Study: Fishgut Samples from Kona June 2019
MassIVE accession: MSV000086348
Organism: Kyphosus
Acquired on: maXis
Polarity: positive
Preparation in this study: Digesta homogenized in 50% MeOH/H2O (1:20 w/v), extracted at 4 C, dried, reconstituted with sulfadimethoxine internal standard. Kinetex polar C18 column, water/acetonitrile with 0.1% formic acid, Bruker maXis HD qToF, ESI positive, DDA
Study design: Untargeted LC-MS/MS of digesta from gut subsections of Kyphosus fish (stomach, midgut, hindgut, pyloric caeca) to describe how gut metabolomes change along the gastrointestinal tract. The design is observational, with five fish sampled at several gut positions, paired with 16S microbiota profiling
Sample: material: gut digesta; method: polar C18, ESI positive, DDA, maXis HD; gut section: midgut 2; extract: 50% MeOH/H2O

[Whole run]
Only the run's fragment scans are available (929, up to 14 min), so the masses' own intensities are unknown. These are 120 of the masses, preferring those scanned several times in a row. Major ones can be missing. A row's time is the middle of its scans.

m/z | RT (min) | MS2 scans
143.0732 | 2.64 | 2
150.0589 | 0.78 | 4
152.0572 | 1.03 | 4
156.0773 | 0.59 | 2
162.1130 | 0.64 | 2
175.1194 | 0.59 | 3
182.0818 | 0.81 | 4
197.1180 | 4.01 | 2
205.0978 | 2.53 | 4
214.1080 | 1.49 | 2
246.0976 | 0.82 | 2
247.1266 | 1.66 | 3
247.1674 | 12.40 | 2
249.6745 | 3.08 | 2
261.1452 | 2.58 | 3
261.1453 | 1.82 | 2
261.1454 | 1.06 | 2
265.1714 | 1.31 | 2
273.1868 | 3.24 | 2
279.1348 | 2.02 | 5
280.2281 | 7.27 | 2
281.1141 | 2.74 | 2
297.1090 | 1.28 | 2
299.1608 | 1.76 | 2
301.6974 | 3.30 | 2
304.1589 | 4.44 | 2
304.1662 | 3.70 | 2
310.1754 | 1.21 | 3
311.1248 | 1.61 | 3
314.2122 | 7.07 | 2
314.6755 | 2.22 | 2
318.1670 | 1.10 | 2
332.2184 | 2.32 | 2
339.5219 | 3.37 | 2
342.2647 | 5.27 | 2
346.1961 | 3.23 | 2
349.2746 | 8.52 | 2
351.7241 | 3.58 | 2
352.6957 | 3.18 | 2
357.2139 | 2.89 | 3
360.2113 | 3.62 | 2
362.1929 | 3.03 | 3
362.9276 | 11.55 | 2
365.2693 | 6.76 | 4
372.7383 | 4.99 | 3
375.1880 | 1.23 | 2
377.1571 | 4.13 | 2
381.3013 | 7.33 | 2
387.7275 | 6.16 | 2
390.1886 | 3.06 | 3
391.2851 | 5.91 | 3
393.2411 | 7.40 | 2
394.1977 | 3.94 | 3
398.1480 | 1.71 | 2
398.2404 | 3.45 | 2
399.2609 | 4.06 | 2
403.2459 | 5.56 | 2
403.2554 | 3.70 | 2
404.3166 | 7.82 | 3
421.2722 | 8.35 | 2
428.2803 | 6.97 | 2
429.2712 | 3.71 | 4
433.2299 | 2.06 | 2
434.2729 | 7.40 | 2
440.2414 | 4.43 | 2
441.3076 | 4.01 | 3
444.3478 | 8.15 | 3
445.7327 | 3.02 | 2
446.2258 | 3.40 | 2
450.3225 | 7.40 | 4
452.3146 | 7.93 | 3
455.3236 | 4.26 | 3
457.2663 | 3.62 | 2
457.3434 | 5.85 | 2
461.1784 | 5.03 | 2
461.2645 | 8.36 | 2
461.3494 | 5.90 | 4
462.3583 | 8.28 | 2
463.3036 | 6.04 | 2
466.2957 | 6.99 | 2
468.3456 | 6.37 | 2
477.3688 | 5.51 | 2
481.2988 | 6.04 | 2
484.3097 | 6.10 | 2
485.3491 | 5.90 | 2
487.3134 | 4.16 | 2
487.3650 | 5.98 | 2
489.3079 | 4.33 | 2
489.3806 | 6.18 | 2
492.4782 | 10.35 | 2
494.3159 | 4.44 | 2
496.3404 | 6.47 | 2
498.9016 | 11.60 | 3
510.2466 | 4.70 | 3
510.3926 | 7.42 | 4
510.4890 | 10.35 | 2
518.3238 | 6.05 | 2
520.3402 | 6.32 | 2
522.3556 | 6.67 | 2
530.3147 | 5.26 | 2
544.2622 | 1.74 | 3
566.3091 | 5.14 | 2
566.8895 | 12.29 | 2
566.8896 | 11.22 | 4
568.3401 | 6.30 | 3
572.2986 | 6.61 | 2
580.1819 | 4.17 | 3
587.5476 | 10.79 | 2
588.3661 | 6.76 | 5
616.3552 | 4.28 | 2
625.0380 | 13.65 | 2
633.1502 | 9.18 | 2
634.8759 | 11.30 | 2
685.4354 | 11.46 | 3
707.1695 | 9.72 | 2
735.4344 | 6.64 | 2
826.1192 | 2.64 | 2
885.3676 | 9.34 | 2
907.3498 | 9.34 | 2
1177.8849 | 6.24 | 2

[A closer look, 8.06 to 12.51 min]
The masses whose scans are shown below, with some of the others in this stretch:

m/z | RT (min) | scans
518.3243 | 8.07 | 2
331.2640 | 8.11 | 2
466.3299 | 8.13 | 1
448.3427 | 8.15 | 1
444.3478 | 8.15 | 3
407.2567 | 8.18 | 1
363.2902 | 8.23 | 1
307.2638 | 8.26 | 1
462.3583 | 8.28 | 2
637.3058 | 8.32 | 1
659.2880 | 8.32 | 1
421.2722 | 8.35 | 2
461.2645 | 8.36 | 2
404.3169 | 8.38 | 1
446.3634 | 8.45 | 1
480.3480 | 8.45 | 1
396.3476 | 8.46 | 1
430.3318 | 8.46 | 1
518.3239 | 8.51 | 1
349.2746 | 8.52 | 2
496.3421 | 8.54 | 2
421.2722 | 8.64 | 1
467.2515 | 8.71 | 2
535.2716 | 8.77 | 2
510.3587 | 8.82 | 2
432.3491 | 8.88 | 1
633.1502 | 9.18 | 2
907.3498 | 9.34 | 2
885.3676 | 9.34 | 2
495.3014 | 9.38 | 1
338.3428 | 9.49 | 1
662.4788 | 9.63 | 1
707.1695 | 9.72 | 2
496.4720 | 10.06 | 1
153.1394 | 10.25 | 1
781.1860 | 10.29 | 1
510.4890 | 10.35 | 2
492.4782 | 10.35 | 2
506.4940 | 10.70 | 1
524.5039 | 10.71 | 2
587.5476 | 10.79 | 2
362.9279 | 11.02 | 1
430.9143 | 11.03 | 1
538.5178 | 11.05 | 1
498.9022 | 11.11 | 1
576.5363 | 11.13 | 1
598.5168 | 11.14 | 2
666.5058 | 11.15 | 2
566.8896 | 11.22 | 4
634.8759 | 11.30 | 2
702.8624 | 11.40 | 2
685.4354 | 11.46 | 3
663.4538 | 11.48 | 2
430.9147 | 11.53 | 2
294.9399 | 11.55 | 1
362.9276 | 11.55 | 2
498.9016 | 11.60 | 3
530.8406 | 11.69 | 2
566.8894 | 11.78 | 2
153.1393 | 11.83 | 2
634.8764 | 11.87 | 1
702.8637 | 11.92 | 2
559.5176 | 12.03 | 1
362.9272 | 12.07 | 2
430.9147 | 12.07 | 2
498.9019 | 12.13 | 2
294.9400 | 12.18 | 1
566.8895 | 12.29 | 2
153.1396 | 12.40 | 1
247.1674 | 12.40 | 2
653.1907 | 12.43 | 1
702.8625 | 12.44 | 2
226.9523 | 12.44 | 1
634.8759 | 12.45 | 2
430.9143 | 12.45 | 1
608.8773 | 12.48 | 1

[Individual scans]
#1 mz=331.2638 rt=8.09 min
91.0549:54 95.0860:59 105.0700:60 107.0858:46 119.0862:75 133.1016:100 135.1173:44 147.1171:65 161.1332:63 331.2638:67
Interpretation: Ion C22H35O2+, likely [M+H]+ of C22H34O2; structure open.
Peak assignments: 91.0549 C7H7+; 95.0860 C7H11+; 105.0700 C8H9+; 107.0858 C8H11+; 119.0862 C9H11+; 133.1016 C10H13+; 135.1173 C10H15+; 147.1171 C11H15+; 161.1332 C12H17+; 331.2638 precursor

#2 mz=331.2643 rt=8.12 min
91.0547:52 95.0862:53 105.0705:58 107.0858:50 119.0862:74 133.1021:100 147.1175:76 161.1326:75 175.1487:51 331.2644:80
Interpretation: Ion C22H35O2+, likely [M+H]+ of C22H34O2; structure open.
Peak assignments: 91.0547 C7H7+; 95.0862 C7H11+; 105.0705 C8H9+; 107.0858 C8H11+; 119.0862 C9H11+; 133.1021 C10H13+; 147.1175 C11H15+; 161.1326 C12H17+; 175.1487 C13H19+; 331.2644 precursor

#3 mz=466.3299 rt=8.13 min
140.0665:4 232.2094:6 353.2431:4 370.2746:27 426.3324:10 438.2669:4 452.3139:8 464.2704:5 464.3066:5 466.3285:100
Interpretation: Ion C28H45NNaO3+, likely [M+Na]+ of C28H45NO3; structure open. Another ion of the same compound would help confirm this.
Peak assignments: 452.3139 C27H43NNaO3+ (loss of CH2); 466.3285 precursor

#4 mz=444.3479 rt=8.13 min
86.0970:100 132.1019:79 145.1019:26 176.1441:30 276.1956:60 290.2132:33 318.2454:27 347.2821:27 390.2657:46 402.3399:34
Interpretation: Elutes with scan 3, and together they fit one molecule, C28H45NO3, as [M+Na]+ there and [M+H]+ here. So this ion is probably C28H46NO3+.
Peak assignments: 86.0970 C5H12N+; 132.1019 C6H14NO2+; 145.1019 C11H13+; 176.1441 C12H18N+; 276.1956 C17H26NO2+; 290.2132 C18H28NO2+; 318.2454 C20H32NO2+; 347.2821 C22H37NO2+•; 402.3399 C26H44NO2+ (loss of C2H2O)

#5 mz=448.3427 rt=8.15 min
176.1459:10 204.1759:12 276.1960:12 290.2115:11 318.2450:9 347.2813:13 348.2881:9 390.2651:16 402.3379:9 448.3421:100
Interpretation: Ion formula probably C27H46NO4+.
Peak assignments: 204.1759 C14H22N+; 276.1960 C17H26NO2+; 290.2115 C18H28NO2+; 318.2450 C20H32NO2+; 347.2813 C22H37NO2+•; 390.2651 C23H36NO4+ (loss of C4H10); 402.3379 C26H44NO2+ (loss of CH2O2); 448.3421 precursor

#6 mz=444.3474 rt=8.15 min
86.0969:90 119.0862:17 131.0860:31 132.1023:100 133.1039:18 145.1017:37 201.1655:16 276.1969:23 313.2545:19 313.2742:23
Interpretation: Appears at about the same time as scan 3, and together they fit one molecule, C28H45NO3, as [M+Na]+ there and [M+H]+ here. Level 3: C28H45NO3 | [M+H]+ | FA 22:5 amide of leucine or isomer.
Peak assignments: 86.0969 C5H12N+; 119.0862 C9H11+; 131.0860 C10H11+; 132.1023 C6H14NO2+; 145.1017 C11H13+; 201.1655 C15H21+; 313.2545 C22H33O+

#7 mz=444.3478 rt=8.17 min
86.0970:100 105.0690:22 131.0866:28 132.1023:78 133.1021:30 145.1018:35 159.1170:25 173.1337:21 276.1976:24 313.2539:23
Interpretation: Comes out with scan 3, and the two masses fit one molecule, C28H45NO3, as [M+Na]+ there and [M+H]+ here. [M+H]+ of FA 22:5 amide of leucine, C28H45NO3; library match, given at the level the spectrum supports.
Peak assignments: 86.0970 C5H12N+; 131.0866 C10H11+; 132.1023 C6H14NO2+; 133.1021 C10H13+; 145.1018 C11H13+; 159.1170 C12H15+; 173.1337 C13H17+; 313.2539 C22H33O+

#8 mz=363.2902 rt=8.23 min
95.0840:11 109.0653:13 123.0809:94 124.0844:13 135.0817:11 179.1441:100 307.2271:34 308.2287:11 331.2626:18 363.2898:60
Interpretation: Ion C23H39O3+, likely [M+H]+ of C23H38O3; structure open.
Peak assignments: 109.0653 C7H9O+; 123.0809 C8H11O+; 135.0817 C9H11O+; 179.1441 C12H19O+; 307.2271 C19H31O3+ (loss of C4H8); 331.2626 C22H35O2+ (loss of CH4O); 363.2898 precursor
Structure candidates for C23H38O3 [M+H]+, most likely first: methyl 11-(3,4-dimethyl-5-pentylfuran-2-yl)undec-10-enoate, CCCCCc1oc(C=CCCCCCCCCC(=O)OC)c(C)c1C, p=36%; not listed, p=64%

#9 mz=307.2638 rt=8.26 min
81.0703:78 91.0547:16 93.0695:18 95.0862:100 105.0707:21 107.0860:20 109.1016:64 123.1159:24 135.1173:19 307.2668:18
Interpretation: Ion C20H35O2+, likely [M+H]+ of C20H34O2; structure open.
Peak assignments: 81.0703 C6H9+; 91.0547 C7H7+; 93.0695 C7H9+; 95.0862 C7H11+; 105.0707 C8H9+; 107.0860 C8H11+; 109.1016 C8H13+; 135.1173 C10H15+; 307.2668 precursor

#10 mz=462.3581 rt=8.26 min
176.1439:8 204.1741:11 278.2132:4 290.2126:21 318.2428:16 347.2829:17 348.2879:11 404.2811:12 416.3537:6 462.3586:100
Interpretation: Level 4: C28H47NO4 | [M+H]+.
Peak assignments: 176.1439 C12H18N+; 278.2132 C17H28NO2+; 290.2126 C18H28NO2+; 318.2428 C20H32NO2+; 347.2829 C22H37NO2+•; 404.2811 C24H38NO4+ (loss of C4H10); 416.3537 C27H46NO2+ (loss of CH2O2); 462.3586 precursor

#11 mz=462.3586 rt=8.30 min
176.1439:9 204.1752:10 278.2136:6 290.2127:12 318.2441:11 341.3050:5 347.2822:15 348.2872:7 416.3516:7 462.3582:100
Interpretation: Ion C28H48NO4+; neutral C28H47NO4, RDBE 6; structure open.
Peak assignments: 176.1439 C12H18N+; 204.1752 C14H22N+; 278.2136 C17H28NO2+; 290.2127 C18H28NO2+; 318.2441 C20H32NO2+; 341.3050 C21H41O3+; 347.2822 C22H37NO2+•; 416.3516 C27H46NO2+ (loss of CH2O2); 462.3582 precursor

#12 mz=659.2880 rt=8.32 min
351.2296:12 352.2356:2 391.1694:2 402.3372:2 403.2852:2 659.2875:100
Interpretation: Ranked ion formulas (unconfirmed): C26H47N2O17+ 0.11.

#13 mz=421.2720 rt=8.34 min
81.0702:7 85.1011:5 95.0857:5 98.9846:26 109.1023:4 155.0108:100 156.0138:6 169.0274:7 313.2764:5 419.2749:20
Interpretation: Ion C21H42O6P+, likely [M+H]+ of C21H41O6P; structure open.
Peak assignments: 81.0702 C6H9+; 85.1011 C6H13+; 95.0857 C7H11+; 98.9846 H4O4P+; 109.1023 C8H13+; 155.0108 C3H8O5P+; 169.0274 C4H10O5P+; 313.2764 C19H37O3+

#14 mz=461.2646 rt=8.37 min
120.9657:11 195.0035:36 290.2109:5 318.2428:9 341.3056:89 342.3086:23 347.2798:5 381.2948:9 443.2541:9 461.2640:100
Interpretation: Ion formula C21H43NaO7P+; adduct and structure open.

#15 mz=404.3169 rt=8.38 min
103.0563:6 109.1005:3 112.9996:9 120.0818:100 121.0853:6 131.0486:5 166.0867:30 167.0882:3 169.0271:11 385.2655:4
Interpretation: C25H41NO3, seen as [M+H]+. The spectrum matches Phe-C16:0, CCCCCCCCCCCCCCCC(=O)NC(Cc1ccccc1)C(=O)O (MSI level 2). Alternative with the same formula: FA 16:0 amide of phenylalanine.
Peak assignments: 120.0818 C8H10N+; 166.0867 C9H12NO2+

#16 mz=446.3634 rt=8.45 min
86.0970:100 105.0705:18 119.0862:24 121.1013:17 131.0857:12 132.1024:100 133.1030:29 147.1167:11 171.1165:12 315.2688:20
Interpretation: Lipid FA 22:4 amide of leucine (C28H47NO3, [M+H]+), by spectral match.
Peak assignments: 86.0970 C5H12N+; 105.0705 C8H9+; 119.0862 C9H11+; 121.1013 C9H13+; 131.0857 C10H11+; 132.1024 C6H14NO2+; 147.1167 C11H15+; 171.1165 C13H15+; 315.2688 C22H35O+

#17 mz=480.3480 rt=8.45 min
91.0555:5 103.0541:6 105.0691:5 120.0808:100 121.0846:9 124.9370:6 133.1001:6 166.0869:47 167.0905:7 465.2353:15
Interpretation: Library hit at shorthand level: FA 22:4 amide of phenylalanine | C31H45NO3 | [M+H]+.
Peak assignments: 91.0555 C7H7+; 103.0541 C8H7+; 120.0808 C8H10N+; 166.0869 C9H12NO2+

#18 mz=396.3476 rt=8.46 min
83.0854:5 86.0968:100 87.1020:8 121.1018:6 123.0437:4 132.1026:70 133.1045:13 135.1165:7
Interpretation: C24H45NO3, seen as [M+H]+: FA 18:1 amide of leucine. Compound class: N-acyl amide.
Peak assignments: 83.0854 C6H11+; 86.0968 C5H12N+; 121.1018 C9H13+; 132.1026 C6H14NO2+; 135.1165 C10H15+

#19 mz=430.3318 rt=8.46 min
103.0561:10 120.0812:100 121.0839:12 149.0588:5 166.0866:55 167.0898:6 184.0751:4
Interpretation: Ion C27H44NO3+, likely [M+H]+ of C27H43NO3; structure open. Class: Carboxylic acids and derivatives.
Peak assignments: 120.0812 C8H10N+; 166.0866 C9H12NO2+

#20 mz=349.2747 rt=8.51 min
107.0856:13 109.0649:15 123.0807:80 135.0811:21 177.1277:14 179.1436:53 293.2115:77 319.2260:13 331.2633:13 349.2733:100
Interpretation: Ion formula C22H37O3+; adduct and structure open.
Peak assignments: 107.0856 C8H11+; 109.0649 C7H9O+; 123.0807 C8H11O+; 135.0811 C9H11O+; 177.1277 C12H17O+; 179.1436 C12H19O+; 293.2115 C18H29O3+ (loss of C4H8); 331.2633 C22H35O2+ (loss of H2O); 349.2733 precursor

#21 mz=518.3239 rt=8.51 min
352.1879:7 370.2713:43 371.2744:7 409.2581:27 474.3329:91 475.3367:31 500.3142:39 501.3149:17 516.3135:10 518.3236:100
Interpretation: Ranked ion formulas (unconfirmed): C24H50NNaO7P+ 0.23. Losses from the precursor: H2O to 500.3142, CO2 to 474.3329.

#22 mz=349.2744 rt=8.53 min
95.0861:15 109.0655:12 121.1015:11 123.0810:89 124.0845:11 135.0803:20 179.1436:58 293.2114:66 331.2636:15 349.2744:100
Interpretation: Ion formula C22H37O3+; adduct and structure open.
Peak assignments: 95.0861 C7H11+; 109.0655 C7H9O+; 121.1015 C9H13+; 123.0810 C8H11O+; 135.0803 C9H11O+; 179.1436 C12H19O+; 293.2114 C18H29O3+ (loss of C4H8); 331.2636 C22H35O2+ (loss of H2O); 349.2744 precursor

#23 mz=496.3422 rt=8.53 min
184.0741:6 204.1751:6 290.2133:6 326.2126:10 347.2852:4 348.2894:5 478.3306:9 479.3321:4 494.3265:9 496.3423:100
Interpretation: Losses from the precursor: H2O to 478.3306.

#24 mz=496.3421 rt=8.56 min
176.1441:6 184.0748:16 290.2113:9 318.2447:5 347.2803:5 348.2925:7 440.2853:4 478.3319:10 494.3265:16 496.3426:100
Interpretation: Level 3: LPC 16:0 | C24H50NO7P | [M+H]+.
Peak assignments: 176.1441 C12H18N+; 184.0748 C5H15NO4P+; 348.2925 C22H38NO2+; 478.3319 C24H49NO6P+ (loss of H2O); 496.3426 precursor

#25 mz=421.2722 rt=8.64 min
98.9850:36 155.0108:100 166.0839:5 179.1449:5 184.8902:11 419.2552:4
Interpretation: Ion C21H42O6P+, likely [M+H]+ of C21H41O6P; structure open.
Peak assignments: 98.9850 H4O4P+; 155.0108 C3H8O5P+

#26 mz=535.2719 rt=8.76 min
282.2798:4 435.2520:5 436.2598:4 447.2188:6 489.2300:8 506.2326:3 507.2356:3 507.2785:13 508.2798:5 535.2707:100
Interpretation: Losses from the precursor: CO to 507.2785, C2H6O to 489.2300.

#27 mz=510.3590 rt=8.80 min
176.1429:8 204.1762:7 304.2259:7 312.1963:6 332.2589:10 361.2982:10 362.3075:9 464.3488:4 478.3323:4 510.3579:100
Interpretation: Ion formula probably C32H48NO4+.

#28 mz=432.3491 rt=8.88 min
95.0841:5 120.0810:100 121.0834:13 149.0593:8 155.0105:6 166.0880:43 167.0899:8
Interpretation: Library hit: c1(CC(NC(=O)CCCCCCCCCCCCCCCCC)C(=O)O)ccccc1; C27H45NO3; [M+H]+. Chain isomers are possible.
Peak assignments: 120.0810 C8H10N+; 149.0593 C9H9O2+

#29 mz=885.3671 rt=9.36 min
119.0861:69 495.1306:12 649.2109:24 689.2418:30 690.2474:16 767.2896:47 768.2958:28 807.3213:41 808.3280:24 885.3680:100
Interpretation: [M+H]+ of C53H58O8P2; best candidate, uncertain: CC(C)(c1ccccc1)c1ccc(OP2(=O)OCC3(CO2)COP(=O)(Oc2ccc(C(C)(C)c4ccccc4)cc2C(C)(C)c2ccccc2)OC3)c(C(C)(C)c2ccccc2)c1.
Peak assignments: 119.0861 C9H11+; 495.1306 C30H25O3P2+; 689.2418 C38H43O8P2+; 690.2474 C45H40O3P2+•; 768.2958 C51H46O3P2+•; 807.3213 C47H53O8P2+ (loss of C6H6); 808.3280 C47H54O8P2+•; 885.3680 precursor
Structure candidates for C53H58O8P2 [M+H]+, most likely first: CC(C)(c1ccccc1)c1ccc(OP2(=O)OCC3(CO2)COP(=O)(Oc2ccc(C(C)(C)c4ccccc4)cc2C(C)(C)c2ccccc2)OC3)c(C(C)(C)c2ccccc2)c1, p=55%; not listed, p=45%

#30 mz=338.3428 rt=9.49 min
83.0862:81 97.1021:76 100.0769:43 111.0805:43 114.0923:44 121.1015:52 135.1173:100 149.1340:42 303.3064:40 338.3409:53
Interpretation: Ion C22H44NO+, likely [M+H]+ of C22H43NO; structure open. Class: Fatty Acyls.
Peak assignments: 83.0862 C6H11+; 97.1021 C7H13+; 100.0769 C5H10NO+; 111.0805 C7H11O+; 114.0923 C6H12NO+; 121.1015 C9H13+; 135.1173 C10H15+; 303.3064 C22H39+ (loss of H2O + NH3); 338.3409 precursor

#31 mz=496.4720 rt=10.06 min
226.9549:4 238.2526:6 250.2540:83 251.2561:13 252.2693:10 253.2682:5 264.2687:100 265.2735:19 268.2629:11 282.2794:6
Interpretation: ceramide; Cer 31:1;O2; C31H61NO3; [M+H]+.
Peak assignments: 238.2526 C16H32N+; 250.2540 C17H32N+; 252.2693 C17H34N+; 264.2687 C18H34N+; 282.2794 C18H36NO+

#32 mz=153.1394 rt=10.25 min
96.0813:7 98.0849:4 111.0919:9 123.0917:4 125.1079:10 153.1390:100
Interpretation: Ion formula C9H17N2+; adduct and structure open.
Peak assignments: 96.0813 C6H10N+ (loss of C3H7N); 111.0919 C6H11N2+ (loss of C3H6); 123.0917 C7H11N2+ (loss of C2H6); 125.1079 C7H13N2+ (loss of C2H4); 153.1390 precursor

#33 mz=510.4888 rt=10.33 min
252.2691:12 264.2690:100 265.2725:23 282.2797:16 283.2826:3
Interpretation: Level 3: Cer 18:1;O2/14:0 | C32H63NO3 | [M+H]+.
Peak assignments: 252.2691 C17H34N+; 264.2690 C18H34N+; 282.2797 C18H36NO+

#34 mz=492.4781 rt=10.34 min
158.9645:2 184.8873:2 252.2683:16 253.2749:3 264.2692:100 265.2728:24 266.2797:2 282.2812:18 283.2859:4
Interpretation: The fragments point to ceramide: Cer 18:1;O2/14:0, C32H63NO3, [M+H-H2O]+. Double-bond positions are not determined.
Peak assignments: 252.2683 C17H34N+; 264.2692 C18H34N+; 282.2812 C18H36NO+

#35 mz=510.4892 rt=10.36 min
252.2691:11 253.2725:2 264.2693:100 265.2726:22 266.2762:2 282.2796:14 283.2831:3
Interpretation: Lipid: Cer 18:1;O2/14:0 (C32H63NO3, [M+H]+).
Peak assignments: 252.2691 C17H34N+; 264.2693 C18H34N+; 282.2796 C18H36NO+

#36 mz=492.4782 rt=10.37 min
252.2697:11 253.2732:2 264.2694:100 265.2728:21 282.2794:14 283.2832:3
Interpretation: [M+H-H2O]+ of Cer 18:1;O2/14:0, C32H63NO3 (rule-based lipid annotation).
Peak assignments: 252.2697 C17H34N+; 264.2694 C18H34N+; 282.2794 C18H36NO+

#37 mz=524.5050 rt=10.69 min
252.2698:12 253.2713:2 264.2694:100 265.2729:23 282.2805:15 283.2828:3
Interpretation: The fragments point to ceramide: Cer 18:1;O2/15:0, C33H65NO3, [M+H]+.
Peak assignments: 252.2698 C17H34N+; 264.2694 C18H34N+; 282.2805 C18H36NO+

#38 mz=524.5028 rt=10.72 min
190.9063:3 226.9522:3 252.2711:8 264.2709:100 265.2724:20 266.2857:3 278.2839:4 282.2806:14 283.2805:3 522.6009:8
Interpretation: Level 3: Cer 18:1;O2/15:0 | C33H65NO3 | [M+H]+.
Peak assignments: 264.2709 C18H34N+; 282.2806 C18H36NO+

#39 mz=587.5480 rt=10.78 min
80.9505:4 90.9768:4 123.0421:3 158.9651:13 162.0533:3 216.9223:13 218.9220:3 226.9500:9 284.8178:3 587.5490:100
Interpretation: Likely inorganic or metal-containing ion.

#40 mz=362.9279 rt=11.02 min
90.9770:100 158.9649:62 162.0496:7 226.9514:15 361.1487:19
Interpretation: Likely salt cluster ion.

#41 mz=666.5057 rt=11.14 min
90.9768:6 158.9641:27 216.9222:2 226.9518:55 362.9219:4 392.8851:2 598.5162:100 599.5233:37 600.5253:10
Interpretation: Likely inorganic or metal-containing ion.

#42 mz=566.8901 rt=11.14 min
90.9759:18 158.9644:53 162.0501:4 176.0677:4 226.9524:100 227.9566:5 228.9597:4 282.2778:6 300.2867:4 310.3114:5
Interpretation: Likely salt cluster ion.

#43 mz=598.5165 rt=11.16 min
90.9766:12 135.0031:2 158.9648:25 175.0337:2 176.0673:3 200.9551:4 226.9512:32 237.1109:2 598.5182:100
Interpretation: Ion formula C37H69NNaO3+; adduct and structure open. Another ion of the same compound would help confirm this.

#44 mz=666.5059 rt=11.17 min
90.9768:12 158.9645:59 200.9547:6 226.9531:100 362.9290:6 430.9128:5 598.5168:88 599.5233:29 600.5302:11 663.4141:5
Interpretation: Likely inorganic or metal-containing ion.

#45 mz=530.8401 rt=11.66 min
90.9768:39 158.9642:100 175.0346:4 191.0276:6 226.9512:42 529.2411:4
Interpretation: Probably not a sample metabolite as such: salt cluster ion, C5H9O12Cl2Na7K+.

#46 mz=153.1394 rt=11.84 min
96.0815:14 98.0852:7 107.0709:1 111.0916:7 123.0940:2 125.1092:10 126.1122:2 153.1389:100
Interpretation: Losses from the precursor: C2H4 to 125.1092, C3H6 to 111.0916. Low-mass fragments fit 111.0916 C6H11N2+, 96.0815 C6H10N+.

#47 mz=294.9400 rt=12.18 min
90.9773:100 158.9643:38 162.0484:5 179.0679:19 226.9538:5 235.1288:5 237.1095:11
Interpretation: Likely salt cluster ion.

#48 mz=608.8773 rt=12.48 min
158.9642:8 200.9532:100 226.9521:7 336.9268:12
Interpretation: Likely inorganic or metal-containing ion.

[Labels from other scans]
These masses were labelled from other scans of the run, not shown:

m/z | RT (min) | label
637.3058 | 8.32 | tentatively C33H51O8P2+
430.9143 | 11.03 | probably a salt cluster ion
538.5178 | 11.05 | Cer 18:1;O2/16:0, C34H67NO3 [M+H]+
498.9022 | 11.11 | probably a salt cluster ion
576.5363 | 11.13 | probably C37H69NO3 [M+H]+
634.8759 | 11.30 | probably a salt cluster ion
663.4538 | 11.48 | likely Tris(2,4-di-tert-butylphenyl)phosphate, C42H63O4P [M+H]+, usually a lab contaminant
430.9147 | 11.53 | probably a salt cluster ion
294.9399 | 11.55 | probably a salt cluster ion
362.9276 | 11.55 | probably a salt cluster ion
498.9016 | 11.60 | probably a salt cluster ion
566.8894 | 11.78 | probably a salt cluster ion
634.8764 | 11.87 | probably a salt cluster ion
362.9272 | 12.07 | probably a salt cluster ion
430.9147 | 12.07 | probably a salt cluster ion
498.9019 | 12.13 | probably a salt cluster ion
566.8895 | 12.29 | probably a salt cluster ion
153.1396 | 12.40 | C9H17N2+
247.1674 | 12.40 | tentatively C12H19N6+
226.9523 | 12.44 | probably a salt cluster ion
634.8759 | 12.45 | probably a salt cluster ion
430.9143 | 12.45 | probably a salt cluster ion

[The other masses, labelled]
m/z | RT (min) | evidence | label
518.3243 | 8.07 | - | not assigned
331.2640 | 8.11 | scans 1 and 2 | probably C22H34O2 [M+H]+
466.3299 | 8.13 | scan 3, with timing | probably [M+Na]+ of the molecule that gives 444.3478 (putatively FA 22:5 amide of leucine)
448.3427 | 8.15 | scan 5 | tentatively C27H46NO4+
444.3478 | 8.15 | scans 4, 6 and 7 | putatively FA 22:5 amide of leucine, C28H45NO3 [M+H]+
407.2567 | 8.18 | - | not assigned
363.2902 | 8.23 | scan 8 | probably C23H38O3 [M+H]+
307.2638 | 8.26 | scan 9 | probably C20H34O2 [M+H]+
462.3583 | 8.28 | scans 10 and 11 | probably C28H47NO4 [M+H]+
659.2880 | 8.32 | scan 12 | not assigned
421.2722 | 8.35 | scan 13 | probably C21H41O6P [M+H]+
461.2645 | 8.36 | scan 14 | probably C21H43NaO7P+
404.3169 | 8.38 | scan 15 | putatively Phe-C16:0 or an isomer, C25H41NO3 [M+H]+
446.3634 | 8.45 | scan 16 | putatively FA 22:4 amide of leucine, C28H47NO3 [M+H]+
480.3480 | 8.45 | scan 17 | putatively FA 22:4 amide of phenylalanine, C31H45NO3 [M+H]+
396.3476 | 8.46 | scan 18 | putatively FA 18:1 amide of leucine, C24H45NO3 [M+H]+
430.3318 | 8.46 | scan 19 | probably C27H43NO3 [M+H]+
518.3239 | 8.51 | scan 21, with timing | probably [M+Na]+ of the molecule that gives 496.3421 (LPC 16:0)
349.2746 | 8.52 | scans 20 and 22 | C22H37O3+
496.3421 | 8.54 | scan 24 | LPC 16:0, C24H50NO7P [M+H]+
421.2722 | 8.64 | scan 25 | probably C21H41O6P [M+H]+
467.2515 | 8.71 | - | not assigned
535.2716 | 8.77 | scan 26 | not assigned
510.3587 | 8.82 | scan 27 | tentatively C32H48NO4+
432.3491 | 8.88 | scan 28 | putatively CCCCCCCCCCCCCCCCCC(=O)NC(Cc1ccccc1)C(=O)O or an isomer, C27H45NO3 [M+H]+
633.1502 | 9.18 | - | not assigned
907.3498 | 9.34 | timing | probably [M+Na]+ of the molecule that gives 885.3676 (C53H58O8P2), usually a lab contaminant
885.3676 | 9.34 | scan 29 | tentatively CC(C)(c1ccccc1)c1ccc(OP2(=O)OCC3(CO2)COP(=O)(Oc2ccc(C(C)(C)c4ccccc4)cc2C(C)(C)c2ccccc2)OC3)c(C(C)(C)c2ccccc2)c1, C53H58O8P2 [M+H]+, usually a lab contaminant
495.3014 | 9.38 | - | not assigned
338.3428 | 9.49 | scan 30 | probably C22H43NO [M+H]+
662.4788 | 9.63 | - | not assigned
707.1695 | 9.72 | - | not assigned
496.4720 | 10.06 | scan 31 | Cer 31:1;O2, C31H61NO3 [M+H]+
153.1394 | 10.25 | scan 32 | C9H17N2+
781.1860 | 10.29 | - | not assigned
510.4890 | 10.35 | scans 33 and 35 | Cer 18:1;O2/14:0, C32H63NO3 [M+H]+
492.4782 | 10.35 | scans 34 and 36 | Cer 18:1;O2/14:0, C32H63NO3 [M+H-H2O]+
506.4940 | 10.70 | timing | probably [M+H-H2O]+ of the molecule that gives 524.5039 (Cer 18:1;O2/15:0)
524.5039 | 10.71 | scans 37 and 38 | Cer 18:1;O2/15:0, C33H65NO3 [M+H]+
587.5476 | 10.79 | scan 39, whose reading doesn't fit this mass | not assigned
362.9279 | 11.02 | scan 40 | probably a salt cluster ion
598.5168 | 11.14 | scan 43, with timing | probably [M+Na]+ of the molecule that gives 576.5363 (C37H69NO3)
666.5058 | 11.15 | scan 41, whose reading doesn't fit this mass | not assigned
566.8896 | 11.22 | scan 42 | probably a salt cluster ion
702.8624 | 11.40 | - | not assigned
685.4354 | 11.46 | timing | probably [M+Na]+ of the molecule that gives 663.4538 (likely Tris(2,4-di-tert-butylphenyl)phosphate), usually a lab contaminant
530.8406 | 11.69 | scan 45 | probably a salt cluster ion
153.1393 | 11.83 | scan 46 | not assigned
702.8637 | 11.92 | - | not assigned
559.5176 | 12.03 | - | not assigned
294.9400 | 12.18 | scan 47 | probably a salt cluster ion
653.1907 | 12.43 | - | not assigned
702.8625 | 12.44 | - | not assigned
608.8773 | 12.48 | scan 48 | probably an inorganic or metal-containing ion

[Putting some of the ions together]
- At 8.15 min, 2 masses probably come from one molecule, putatively FA 22:5 amide of leucine (C28H45NO3): 444.3478 [M+H]+ and 466.3299 [M+Na]+.
- At 8.54 min, 2 masses probably come from one molecule, LPC 16:0 (C24H50NO7P): 496.3421 [M+H]+ and 518.3239 [M+Na]+.
- At 9.34 min, 2 masses probably come from one molecule, tentatively CC(C)(c1ccccc1)c1ccc(OP2(=O)OCC3(CO2)COP(=O)(Oc2ccc(C(C)(C)c4ccccc4)cc2C(C)(C)c2ccccc2)OC3)c(C(C)(C)c2ccccc2)c1 (C53H58O8P2), usually a lab contaminant: 885.3676 [M+H]+ and 907.3498 [M+Na]+.
- At 10.71 min, 2 masses probably come from one molecule, Cer 18:1;O2/15:0 (C33H65NO3): 524.5039 [M+H]+ and 506.4940 [M+H-H2O]+.
- At 11.13 min, 2 masses probably come from one molecule, C37H69NO3: 576.5363 [M+H]+ and 598.5168 [M+Na]+.
- At 11.48 min, 2 masses probably come from one molecule, likely Tris(2,4-di-tert-butylphenyl)phosphate (C42H63O4P), usually a lab contaminant: 663.4538 [M+H]+ and 685.4354 [M+Na]+.